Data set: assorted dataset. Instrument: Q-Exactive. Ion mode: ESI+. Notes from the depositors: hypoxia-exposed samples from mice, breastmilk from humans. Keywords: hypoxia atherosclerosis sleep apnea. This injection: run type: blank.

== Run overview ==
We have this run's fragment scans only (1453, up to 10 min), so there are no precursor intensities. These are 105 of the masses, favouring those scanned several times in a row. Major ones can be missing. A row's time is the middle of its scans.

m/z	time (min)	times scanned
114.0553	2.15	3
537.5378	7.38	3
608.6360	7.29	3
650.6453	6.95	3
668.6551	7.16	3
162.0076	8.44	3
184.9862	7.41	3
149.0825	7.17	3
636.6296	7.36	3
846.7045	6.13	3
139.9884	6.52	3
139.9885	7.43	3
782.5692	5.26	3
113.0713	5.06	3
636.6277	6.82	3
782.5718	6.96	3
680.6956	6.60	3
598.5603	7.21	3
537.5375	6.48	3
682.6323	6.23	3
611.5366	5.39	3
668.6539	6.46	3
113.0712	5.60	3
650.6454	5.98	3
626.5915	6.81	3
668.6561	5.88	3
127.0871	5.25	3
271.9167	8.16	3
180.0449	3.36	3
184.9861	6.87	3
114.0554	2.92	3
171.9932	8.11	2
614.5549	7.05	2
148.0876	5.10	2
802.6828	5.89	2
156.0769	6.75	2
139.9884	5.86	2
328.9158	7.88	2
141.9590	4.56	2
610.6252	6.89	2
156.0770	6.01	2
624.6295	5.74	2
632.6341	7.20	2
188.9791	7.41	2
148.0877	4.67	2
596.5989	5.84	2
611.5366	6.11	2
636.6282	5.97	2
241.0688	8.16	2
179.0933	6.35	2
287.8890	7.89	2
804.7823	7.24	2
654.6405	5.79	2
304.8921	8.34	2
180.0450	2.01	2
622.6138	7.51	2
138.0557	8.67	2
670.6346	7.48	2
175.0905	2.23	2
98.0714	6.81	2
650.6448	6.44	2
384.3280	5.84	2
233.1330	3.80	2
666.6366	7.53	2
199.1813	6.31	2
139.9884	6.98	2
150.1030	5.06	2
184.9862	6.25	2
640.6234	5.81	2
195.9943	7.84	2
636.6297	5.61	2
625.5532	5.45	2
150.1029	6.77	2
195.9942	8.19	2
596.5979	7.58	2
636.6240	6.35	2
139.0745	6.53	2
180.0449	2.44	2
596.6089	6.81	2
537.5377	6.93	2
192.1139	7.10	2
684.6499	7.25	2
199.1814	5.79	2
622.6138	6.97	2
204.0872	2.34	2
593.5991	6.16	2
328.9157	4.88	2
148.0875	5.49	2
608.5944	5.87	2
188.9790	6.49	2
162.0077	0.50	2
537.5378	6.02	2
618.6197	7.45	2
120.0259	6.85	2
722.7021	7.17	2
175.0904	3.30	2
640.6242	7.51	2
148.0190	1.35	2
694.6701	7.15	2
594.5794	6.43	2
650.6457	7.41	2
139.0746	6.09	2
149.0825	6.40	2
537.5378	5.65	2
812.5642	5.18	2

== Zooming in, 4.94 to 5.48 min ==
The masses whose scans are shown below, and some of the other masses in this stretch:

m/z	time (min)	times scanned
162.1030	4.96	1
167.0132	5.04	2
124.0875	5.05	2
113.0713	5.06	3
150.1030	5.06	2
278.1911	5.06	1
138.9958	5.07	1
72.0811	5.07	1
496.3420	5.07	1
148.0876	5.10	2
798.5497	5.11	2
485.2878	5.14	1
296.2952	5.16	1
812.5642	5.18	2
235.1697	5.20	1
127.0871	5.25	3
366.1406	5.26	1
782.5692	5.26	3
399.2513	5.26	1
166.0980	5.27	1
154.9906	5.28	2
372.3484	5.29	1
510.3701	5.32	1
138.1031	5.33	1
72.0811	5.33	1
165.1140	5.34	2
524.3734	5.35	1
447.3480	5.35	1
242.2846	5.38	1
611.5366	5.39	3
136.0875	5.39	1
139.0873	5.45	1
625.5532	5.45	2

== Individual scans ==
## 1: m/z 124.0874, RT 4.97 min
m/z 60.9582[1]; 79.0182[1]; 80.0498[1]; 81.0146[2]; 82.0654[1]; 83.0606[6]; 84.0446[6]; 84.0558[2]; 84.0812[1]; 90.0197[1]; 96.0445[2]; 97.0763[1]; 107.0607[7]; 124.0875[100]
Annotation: Ion formula C6H10N3+; adduct and structure open. Class: Diazines.
Assigned peaks: 80.0498 C5H6N+ (loss of CH4N2); 82.0654 C5H8N+ (loss of CH2N2); 83.0606 C4H7N2+ (loss of C2H3N); 84.0558 C3H6N3+ (loss of C3H4); 84.0812 C5H10N+ (loss of CN2); 97.0763 C5H9N2+ (loss of HCN); 107.0607 C6H7N2+ (loss of NH3); 124.0875 precursor

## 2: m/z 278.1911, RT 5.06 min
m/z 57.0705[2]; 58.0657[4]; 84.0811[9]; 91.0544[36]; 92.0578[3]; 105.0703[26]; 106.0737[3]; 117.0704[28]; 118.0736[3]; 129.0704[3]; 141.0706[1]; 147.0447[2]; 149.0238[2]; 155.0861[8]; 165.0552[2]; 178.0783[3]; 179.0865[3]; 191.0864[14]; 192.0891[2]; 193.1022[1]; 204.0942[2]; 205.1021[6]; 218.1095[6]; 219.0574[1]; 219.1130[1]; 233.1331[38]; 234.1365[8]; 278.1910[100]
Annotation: Putatively Amitriptyline (C20H23N, [M+H]+): CN(C)CCC=C1c2ccccc2CCc2ccccc21.
Assigned peaks: 58.0657 C3H8N+ dimethyliminium; 84.0811 C5H10N+; 91.0544 C7H7+ benzyl/tropylium; 105.0703 C8H9+; 117.0704 C9H9+; 129.0704 C10H9+; 141.0706 C11H9+; 155.0861 C12H11+; 179.0865 C14H11+ (loss of C6H13N); 191.0864 C15H11+ (loss of C5H13N); 193.1022 C15H13+ (loss of C5H11N); 205.1021 C16H13+ (loss of C4H11N); 218.1095 C17H14+•; 233.1331 C18H17+ (loss of C2H7N); 278.1910 precursor

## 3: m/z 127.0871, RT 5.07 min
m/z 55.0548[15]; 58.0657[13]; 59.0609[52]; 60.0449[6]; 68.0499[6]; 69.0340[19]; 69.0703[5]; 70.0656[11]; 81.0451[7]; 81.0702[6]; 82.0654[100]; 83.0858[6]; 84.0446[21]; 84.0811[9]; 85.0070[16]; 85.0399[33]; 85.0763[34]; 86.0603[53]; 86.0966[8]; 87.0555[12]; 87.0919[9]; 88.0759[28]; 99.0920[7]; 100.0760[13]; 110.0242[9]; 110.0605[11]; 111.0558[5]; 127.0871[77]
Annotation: Ion formula C6H11N2O+; adduct and structure open.
Assigned peaks: 55.0548 C4H7+ (loss of C2H4N2O); 58.0657 C3H8N+ (loss of C3H3NO); 59.0609 C2H7N2+ (loss of C4H4O); 60.0449 C2H6NO+ (loss of C4H5N); 68.0499 C4H6N+ (loss of C2H5NO); 69.0340 C4H5O+ (loss of C2H6N2); 69.0703 C5H9+ (loss of CH2N2O); 70.0656 C4H8N+ (loss of C2H3NO); 81.0451 C4H5N2+ (loss of C2H6O); 82.0654 C5H8N+ (loss of CH3NO); 84.0446 C4H6NO+ (loss of C2H5N); 84.0811 C5H10N+ (loss of HNCO); 85.0399 C3H5N2O+ (loss of C3H6); 85.0763 C4H9N2+ (loss of C2H2O); 86.0603 C4H8NO+ (loss of C2H3N); 87.0555 C3H7N2O+ (loss of C3H4); 88.0759 C4H10NO+ (loss of C2HN); 99.0920 C5H11N2+ (loss of CO); 100.0760 C5H10NO+ (loss of HCN); 110.0605 C6H8NO+ (loss of NH3); 111.0558 C5H7N2O+ (loss of CH4); 127.0871 precursor

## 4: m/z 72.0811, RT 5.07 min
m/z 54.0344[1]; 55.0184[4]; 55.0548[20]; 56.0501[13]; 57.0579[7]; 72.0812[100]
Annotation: Likely formula C4H9N ([M+H]+, ion C4H10N+).
Candidates for C4H9N [M+H]+, with the chance of each: 26% Pyrrolidine, C1CCNC1; 8% 3-Buten-1-amine, C=CCCN; 3% cyclopropyl(methanidyl)azanium, [CH2-][NH2+]C1CC1; 63% other
Assigned peaks: 55.0548 C4H7+ (loss of NH3); 56.0501 C3H6N+ (loss of CH4); 72.0812 precursor

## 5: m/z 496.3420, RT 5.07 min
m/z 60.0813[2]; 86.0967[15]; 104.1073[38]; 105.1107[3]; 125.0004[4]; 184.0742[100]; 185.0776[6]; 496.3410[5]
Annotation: [M+H]+ of LPC 16:0, C24H50NO7P (rule-based lipid annotation).
Assigned peaks: 86.0967 C5H12N+; 104.1073 C5H14NO+; 184.0742 C5H15NO4P+; 496.3410 precursor

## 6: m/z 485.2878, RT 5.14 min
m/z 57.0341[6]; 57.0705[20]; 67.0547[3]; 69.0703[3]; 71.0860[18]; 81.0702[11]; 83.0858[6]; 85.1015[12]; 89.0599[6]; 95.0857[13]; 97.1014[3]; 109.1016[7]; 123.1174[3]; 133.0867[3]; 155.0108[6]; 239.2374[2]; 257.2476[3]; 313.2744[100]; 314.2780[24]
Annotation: C22H45O9P, [M+H]+: LPG 16:0 or an isomer (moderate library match).
Assigned peaks: 109.1016 C8H13+; 155.0108 C3H8O5P+; 239.2374 C16H31O+; 257.2476 C16H33O2+; 313.2744 C19H37O3+

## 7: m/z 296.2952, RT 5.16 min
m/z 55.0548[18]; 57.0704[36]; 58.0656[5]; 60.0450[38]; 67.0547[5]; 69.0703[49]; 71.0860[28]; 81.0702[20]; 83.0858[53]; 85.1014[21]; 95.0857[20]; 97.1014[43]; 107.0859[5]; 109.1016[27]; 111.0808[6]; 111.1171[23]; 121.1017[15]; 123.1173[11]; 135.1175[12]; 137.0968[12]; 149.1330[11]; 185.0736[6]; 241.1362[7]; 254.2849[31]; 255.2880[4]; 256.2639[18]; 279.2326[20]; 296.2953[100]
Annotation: Ion formula C19H38NO+; adduct and structure open.
Assigned peaks: 55.0548 C4H7+; 57.0704 C4H9+; 58.0656 C3H8N+; 60.0450 C2H6NO+; 67.0547 C5H7+; 69.0703 C5H9+; 71.0860 C5H11+; 81.0702 C6H9+; 83.0858 C6H11+; 85.1014 C6H13+; 95.0857 C7H11+; 97.1014 C7H13+; 107.0859 C8H11+; 109.1016 C8H13+; 111.0808 C7H11O+; 111.1171 C8H15+; 121.1017 C9H13+; 123.1173 C9H15+; 135.1175 C10H15+; 137.0968 C9H13O+; 149.1330 C11H17+; 254.2849 C17H36N+ (loss of C2H2O); 256.2639 C16H34NO+ (loss of C3H4); 296.2953 precursor

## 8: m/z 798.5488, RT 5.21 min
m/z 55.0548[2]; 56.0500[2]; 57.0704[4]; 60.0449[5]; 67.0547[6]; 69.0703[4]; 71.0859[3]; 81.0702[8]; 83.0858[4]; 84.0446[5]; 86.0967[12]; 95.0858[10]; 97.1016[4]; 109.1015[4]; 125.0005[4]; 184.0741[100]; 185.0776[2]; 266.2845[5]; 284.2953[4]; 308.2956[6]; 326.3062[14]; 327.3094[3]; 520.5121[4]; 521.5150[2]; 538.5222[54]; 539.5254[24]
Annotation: Likely formula C40H80NO12P ([M+H]+, ion C40H81NO12P+).
Assigned peaks: 60.0449 C2H6NO+; 67.0547 C5H7+; 81.0702 C6H9+; 83.0858 C6H11+; 84.0446 C4H6NO+; 86.0967 C5H12N+; 95.0858 C7H11+; 97.1016 C7H13+; 184.0741 C5H15NO4P+; 266.2845 C18H36N+; 308.2956 C20H38NO+; 326.3062 C20H40NO2+; 538.5222 C34H68NO3+

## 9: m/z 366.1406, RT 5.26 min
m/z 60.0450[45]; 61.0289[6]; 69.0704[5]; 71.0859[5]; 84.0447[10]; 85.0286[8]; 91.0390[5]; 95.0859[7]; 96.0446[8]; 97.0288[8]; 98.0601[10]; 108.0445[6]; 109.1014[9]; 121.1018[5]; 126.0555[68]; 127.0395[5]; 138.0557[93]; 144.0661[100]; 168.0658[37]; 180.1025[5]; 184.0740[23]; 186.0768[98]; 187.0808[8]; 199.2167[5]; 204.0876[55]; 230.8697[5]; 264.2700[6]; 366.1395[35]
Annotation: Ion formula C14H24NO10+; adduct and structure open.
Assigned peaks: 60.0450 C2H6NO+; 61.0289 C2H5O2+; 69.0704 C5H9+; 71.0859 C5H11+; 84.0447 C4H6NO+; 85.0286 C4H5O2+; 91.0390 C3H7O3+; 95.0859 C7H11+; 96.0446 C5H6NO+; 97.0288 C5H5O2+; 98.0601 C5H8NO+; 108.0445 C6H6NO+; 109.1014 C8H13+; 121.1018 C9H13+; 126.0555 C6H8NO2+; 127.0395 C6H7O3+; 138.0557 C7H8NO2+; 144.0661 C6H10NO3+; 168.0658 C8H10NO3+; 180.1025 C10H14NO2+; 186.0768 C8H12NO4+; 204.0876 C8H14NO5+; 366.1395 precursor

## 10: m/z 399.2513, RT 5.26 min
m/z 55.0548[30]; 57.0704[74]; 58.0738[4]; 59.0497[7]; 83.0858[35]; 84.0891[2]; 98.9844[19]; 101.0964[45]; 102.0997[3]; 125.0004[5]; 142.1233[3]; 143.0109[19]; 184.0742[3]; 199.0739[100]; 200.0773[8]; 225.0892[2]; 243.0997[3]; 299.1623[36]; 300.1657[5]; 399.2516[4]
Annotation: Best structure, with high confidence: Tri(butoxyethyl)phosphate, CCCCOCCOP(=O)(OCCOCCCC)OCCOCCCC (C18H39O7P, [M+H]+).
Candidates for C18H39O7P [M+H]+, with the chance of each: 97% Tri(butoxyethyl)phosphate, CCCCOCCOP(=O)(OCCOCCCC)OCCOCCCC; 3% other
Assigned peaks: 55.0548 C4H7+; 57.0704 C4H9+; 59.0497 C3H7O+; 83.0858 C6H11+; 98.9844 H4O4P+; 101.0964 C6H13O+; 125.0004 C2H6O4P+; 143.0109 C2H8O5P+; 199.0739 C6H16O5P+; 299.1623 C12H28O6P+; 399.2516 precursor

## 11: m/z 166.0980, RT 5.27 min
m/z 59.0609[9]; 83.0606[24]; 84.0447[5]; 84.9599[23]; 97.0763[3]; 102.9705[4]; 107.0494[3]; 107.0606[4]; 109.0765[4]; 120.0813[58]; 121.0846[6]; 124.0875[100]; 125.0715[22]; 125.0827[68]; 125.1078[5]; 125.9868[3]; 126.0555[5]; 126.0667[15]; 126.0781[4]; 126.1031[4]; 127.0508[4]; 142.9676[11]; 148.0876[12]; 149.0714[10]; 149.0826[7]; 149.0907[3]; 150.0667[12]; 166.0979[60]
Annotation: Ion formula C8H12N3O+; adduct and structure open.
Assigned peaks: 59.0609 C2H7N2+; 83.0606 C4H7N2+ (loss of C4H5NO); 84.0447 C4H6NO+ (loss of C4H6N2); 109.0765 C6H9N2+ (loss of C2H3NO); 124.0875 C6H10N3+ (loss of C2H2O); 125.0715 C6H9N2O+ (loss of C2H3N); 126.0667 C5H8N3O+ (loss of C3H4); 148.0876 C8H10N3+ (loss of H2O); 149.0714 C8H9N2O+ (loss of NH3); 150.0667 C7H8N3O+ (loss of CH4); 166.0979 precursor

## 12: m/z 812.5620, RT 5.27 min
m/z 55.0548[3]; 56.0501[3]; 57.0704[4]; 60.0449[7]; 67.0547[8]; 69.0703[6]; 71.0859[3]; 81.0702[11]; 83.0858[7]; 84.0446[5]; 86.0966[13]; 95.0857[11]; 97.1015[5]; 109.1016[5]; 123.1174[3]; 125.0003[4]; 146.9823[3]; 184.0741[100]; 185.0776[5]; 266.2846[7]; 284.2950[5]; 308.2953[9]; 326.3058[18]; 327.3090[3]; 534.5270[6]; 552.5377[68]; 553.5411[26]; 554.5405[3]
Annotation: Likely formula C41H82NO12P ([M+H]+, ion C41H83NO12P+).
Assigned peaks: 57.0704 C4H9+; 60.0449 C2H6NO+; 67.0547 C5H7+; 69.0703 C5H9+; 81.0702 C6H9+; 83.0858 C6H11+; 84.0446 C4H6NO+; 86.0966 C5H12N+; 95.0857 C7H11+; 97.1015 C7H13+; 109.1016 C8H13+; 125.0003 C2H6O4P+; 184.0741 C5H15NO4P+; 266.2846 C18H36N+; 284.2950 C18H38NO+; 308.2953 C20H38NO+; 326.3058 C20H40NO2+; 534.5270 C35H68NO2+; 552.5377 C35H70NO3+

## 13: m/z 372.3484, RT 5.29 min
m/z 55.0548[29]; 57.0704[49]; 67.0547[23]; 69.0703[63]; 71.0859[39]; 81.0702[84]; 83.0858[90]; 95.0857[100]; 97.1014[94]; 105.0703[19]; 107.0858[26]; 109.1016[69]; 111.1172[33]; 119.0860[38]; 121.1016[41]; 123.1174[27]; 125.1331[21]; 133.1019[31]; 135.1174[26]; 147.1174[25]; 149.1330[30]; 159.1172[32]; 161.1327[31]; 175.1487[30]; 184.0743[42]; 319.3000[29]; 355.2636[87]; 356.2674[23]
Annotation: Ion C22H46NO3+; neutral C22H45NO3, RDBE 1; structure open.
Assigned peaks: 55.0548 C4H7+; 57.0704 C4H9+; 67.0547 C5H7+; 69.0703 C5H9+; 71.0859 C5H11+; 81.0702 C6H9+; 83.0858 C6H11+; 95.0857 C7H11+; 97.1014 C7H13+; 105.0703 C8H9+; 107.0858 C8H11+; 109.1016 C8H13+; 111.1172 C8H15+; 119.0860 C9H11+; 121.1016 C9H13+; 123.1174 C9H15+; 125.1331 C9H17+; 133.1019 C10H13+; 135.1174 C10H15+; 147.1174 C11H15+; 149.1330 C11H17+; 159.1172 C12H15+; 161.1327 C12H17+; 175.1487 C13H19+; 319.3000 C22H39O+ (loss of 2 H2O + NH3)

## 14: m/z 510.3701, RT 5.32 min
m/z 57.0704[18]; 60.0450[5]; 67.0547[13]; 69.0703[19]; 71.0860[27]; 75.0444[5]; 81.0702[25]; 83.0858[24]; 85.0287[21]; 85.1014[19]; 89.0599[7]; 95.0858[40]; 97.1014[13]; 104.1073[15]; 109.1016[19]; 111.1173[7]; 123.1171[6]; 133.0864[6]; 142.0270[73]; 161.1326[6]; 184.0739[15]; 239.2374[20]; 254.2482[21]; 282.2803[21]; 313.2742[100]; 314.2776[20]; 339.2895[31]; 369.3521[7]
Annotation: Best ion formula, uncertain: C29H53NO4P+.
Assigned peaks: 57.0704 C4H9+; 60.0450 C2H6NO+; 67.0547 C5H7+; 69.0703 C5H9+; 71.0860 C5H11+; 81.0702 C6H9+; 83.0858 C6H11+; 85.1014 C6H13+; 95.0858 C7H11+; 97.1014 C7H13+; 104.1073 C5H14NO+; 109.1016 C8H13+; 111.1173 C8H15+; 123.1171 C9H15+; 142.0270 C2H9NO4P+; 161.1326 C12H17+; 184.0739 C5H15NO4P+; 239.2374 C16H31O+; 254.2482 C16H32NO+; 282.2803 C18H36NO+; 369.3521 C27H45+

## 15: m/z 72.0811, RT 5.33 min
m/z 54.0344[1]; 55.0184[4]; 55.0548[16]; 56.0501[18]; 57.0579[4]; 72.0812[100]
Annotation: Likely formula C4H9N ([M+H]+, ion C4H10N+).
Candidates for C4H9N [M+H]+, with the chance of each: 26% Pyrrolidine, C1CCNC1; 8% 3-Buten-1-amine, C=CCCN; 3% cyclopropyl(methanidyl)azanium, [CH2-][NH2+]C1CC1; 63% other
Assigned peaks: 55.0548 C4H7+ (loss of NH3); 56.0501 C3H6N+ (loss of CH4); 72.0812 precursor

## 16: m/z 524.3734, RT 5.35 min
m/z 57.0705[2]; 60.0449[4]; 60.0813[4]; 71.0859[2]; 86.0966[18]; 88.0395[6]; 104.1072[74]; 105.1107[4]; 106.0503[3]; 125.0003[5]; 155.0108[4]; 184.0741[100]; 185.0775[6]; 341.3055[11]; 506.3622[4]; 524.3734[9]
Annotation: Lipid: LPC 18:0 (C26H54NO7P, [M+H]+).
Assigned peaks: 86.0966 C5H12N+; 88.0395 C3H6NO2+; 104.1072 C5H14NO+; 125.0003 C2H6O4P+; 155.0108 C3H8O5P+; 184.0741 C5H15NO4P+; 341.3055 C21H41O3+; 524.3734 precursor

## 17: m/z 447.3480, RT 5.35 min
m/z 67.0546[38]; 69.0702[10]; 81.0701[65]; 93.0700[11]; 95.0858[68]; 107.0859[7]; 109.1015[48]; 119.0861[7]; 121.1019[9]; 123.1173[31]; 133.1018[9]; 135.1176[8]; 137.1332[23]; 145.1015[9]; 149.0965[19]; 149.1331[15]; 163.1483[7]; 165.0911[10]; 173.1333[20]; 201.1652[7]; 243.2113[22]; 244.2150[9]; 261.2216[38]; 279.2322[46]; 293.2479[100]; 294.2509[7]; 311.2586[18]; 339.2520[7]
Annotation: Level 4: C28H47O4+.
Assigned peaks: 67.0546 C5H7+; 69.0702 C5H9+; 81.0701 C6H9+; 93.0700 C7H9+; 95.0858 C7H11+; 107.0859 C8H11+; 109.1015 C8H13+; 119.0861 C9H11+; 121.1019 C9H13+; 123.1173 C9H15+; 133.1018 C10H13+; 135.1176 C10H15+; 137.1332 C10H17+; 145.1015 C11H13+; 149.0965 C10H13O+; 149.1331 C11H17+; 163.1483 C12H19+; 165.0911 C10H13O2+; 173.1333 C13H17+; 201.1652 C15H21+; 243.2113 C18H27+; 261.2216 C18H29O+; 279.2322 C18H31O2+; 293.2479 C19H33O2+; 311.2586 C19H35O3+

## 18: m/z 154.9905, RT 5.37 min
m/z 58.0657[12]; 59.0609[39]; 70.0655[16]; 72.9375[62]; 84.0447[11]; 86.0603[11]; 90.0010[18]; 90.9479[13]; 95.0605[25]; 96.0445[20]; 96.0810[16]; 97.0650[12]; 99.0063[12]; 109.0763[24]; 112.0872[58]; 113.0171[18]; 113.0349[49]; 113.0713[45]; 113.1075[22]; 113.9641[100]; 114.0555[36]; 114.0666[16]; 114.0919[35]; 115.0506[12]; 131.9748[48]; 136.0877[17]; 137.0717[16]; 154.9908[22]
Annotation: Reads as iron adduct ion (FeC4H7N2O+). A better scan would help confirm this.

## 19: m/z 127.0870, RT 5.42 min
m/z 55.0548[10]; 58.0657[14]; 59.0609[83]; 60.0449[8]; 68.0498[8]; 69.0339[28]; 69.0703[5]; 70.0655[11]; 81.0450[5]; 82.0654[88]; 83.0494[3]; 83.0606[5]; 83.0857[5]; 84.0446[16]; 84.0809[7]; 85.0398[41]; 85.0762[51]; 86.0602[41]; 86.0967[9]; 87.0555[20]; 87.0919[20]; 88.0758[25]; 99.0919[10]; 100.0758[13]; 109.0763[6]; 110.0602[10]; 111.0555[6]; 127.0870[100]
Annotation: Ion formula C6H11N2O+; adduct and structure open.
Assigned peaks: 55.0548 C4H7+ (loss of C2H4N2O); 58.0657 C3H8N+ (loss of C3H3NO); 59.0609 C2H7N2+ (loss of C4H4O); 60.0449 C2H6NO+ (loss of C4H5N); 68.0498 C4H6N+ (loss of C2H5NO); 69.0339 C4H5O+ (loss of C2H6N2); 69.0703 C5H9+ (loss of CH2N2O); 70.0655 C4H8N+ (loss of C2H3NO); 81.0450 C4H5N2+ (loss of C2H6O); 82.0654 C5H8N+ (loss of CH3NO); 83.0606 C4H7N2+ (loss of C2H4O); 84.0446 C4H6NO+ (loss of C2H5N); 84.0809 C5H10N+ (loss of HNCO); 85.0398 C3H5N2O+ (loss of C3H6); 85.0762 C4H9N2+ (loss of C2H2O); 86.0602 C4H8NO+ (loss of C2H3N); 87.0555 C3H7N2O+ (loss of C3H4); 88.0758 C4H10NO+ (loss of C2HN); 99.0919 C5H11N2+ (loss of CO); 100.0758 C5H10NO+ (loss of HCN); 109.0763 C6H9N2+ (loss of H2O); 110.0602 C6H8NO+ (loss of NH3); 111.0555 C5H7N2O+ (loss of CH4); 127.0870 precursor

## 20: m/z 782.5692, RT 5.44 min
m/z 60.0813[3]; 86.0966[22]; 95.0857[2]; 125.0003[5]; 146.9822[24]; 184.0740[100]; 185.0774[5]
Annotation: Ion formula C42H82NNaO8P+; adduct and structure open.
Assigned peaks: 86.0966 C5H12N+; 146.9822 C2H5NaO4P+

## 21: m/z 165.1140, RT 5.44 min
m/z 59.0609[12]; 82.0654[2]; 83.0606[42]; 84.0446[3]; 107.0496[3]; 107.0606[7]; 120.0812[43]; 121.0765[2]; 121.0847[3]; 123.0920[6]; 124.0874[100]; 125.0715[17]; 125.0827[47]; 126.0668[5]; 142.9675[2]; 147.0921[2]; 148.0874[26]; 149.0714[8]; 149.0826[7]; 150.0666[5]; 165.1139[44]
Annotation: Ion formula C8H13N4+; adduct and structure open.
Assigned peaks: 59.0609 C2H7N2+; 83.0606 C4H7N2+ (loss of C4H6N2); 107.0606 C6H7N2+ (loss of C2H6N2); 123.0920 C7H11N2+ (loss of CH2N2); 124.0874 C6H10N3+ (loss of C2H3N); 125.0827 C5H9N4+ (loss of C3H4); 148.0874 C8H10N3+ (loss of NH3); 149.0826 C7H9N4+ (loss of CH4); 165.1139 precursor

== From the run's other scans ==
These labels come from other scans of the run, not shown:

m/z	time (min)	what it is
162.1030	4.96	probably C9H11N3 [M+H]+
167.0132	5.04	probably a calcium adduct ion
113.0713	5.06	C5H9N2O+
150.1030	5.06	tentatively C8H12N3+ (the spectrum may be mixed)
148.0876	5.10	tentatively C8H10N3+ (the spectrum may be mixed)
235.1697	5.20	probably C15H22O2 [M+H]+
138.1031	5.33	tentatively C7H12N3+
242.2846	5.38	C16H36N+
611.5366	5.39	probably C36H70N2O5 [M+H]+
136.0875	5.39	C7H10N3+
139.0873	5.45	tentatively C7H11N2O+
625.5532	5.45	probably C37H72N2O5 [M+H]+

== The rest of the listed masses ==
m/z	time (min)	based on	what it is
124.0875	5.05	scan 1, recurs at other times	C6H10N3+ (perhaps background, or a peak's tail)
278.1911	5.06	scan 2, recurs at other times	putatively Amitriptyline, C20H23N [M+H]+ (perhaps background, or a peak's tail)
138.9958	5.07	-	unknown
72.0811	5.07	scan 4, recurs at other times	probably C4H9N [M+H]+ (perhaps background, or a peak's tail)
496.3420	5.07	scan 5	LPC 16:0, C24H50NO7P [M+H]+
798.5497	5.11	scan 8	probably C40H80NO12P [M+H]+
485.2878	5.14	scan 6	tentatively LPG 16:0 or an isomer, C22H45O9P [M+H]+
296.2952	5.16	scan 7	C19H38NO+
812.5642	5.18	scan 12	probably C41H82NO12P [M+H]+
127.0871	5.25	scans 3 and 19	C6H11N2O+
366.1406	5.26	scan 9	C14H24NO10+
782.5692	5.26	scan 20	C42H82NNaO8P+
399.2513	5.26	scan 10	Tri(butoxyethyl)phosphate, C18H39O7P [M+H]+, usually a lab contaminant
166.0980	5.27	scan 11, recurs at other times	C8H12N3O+ (perhaps background, or a peak's tail)
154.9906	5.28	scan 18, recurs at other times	probably an iron adduct ion (perhaps background, or a peak's tail)
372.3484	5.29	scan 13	C22H46NO3+
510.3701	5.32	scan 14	tentatively C29H53NO4P+
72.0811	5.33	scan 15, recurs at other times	probably C4H9N [M+H]+ (perhaps background, or a peak's tail)
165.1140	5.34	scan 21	C8H13N4+
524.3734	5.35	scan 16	LPC 18:0, C26H54NO7P [M+H]+
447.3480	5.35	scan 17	C28H47O4+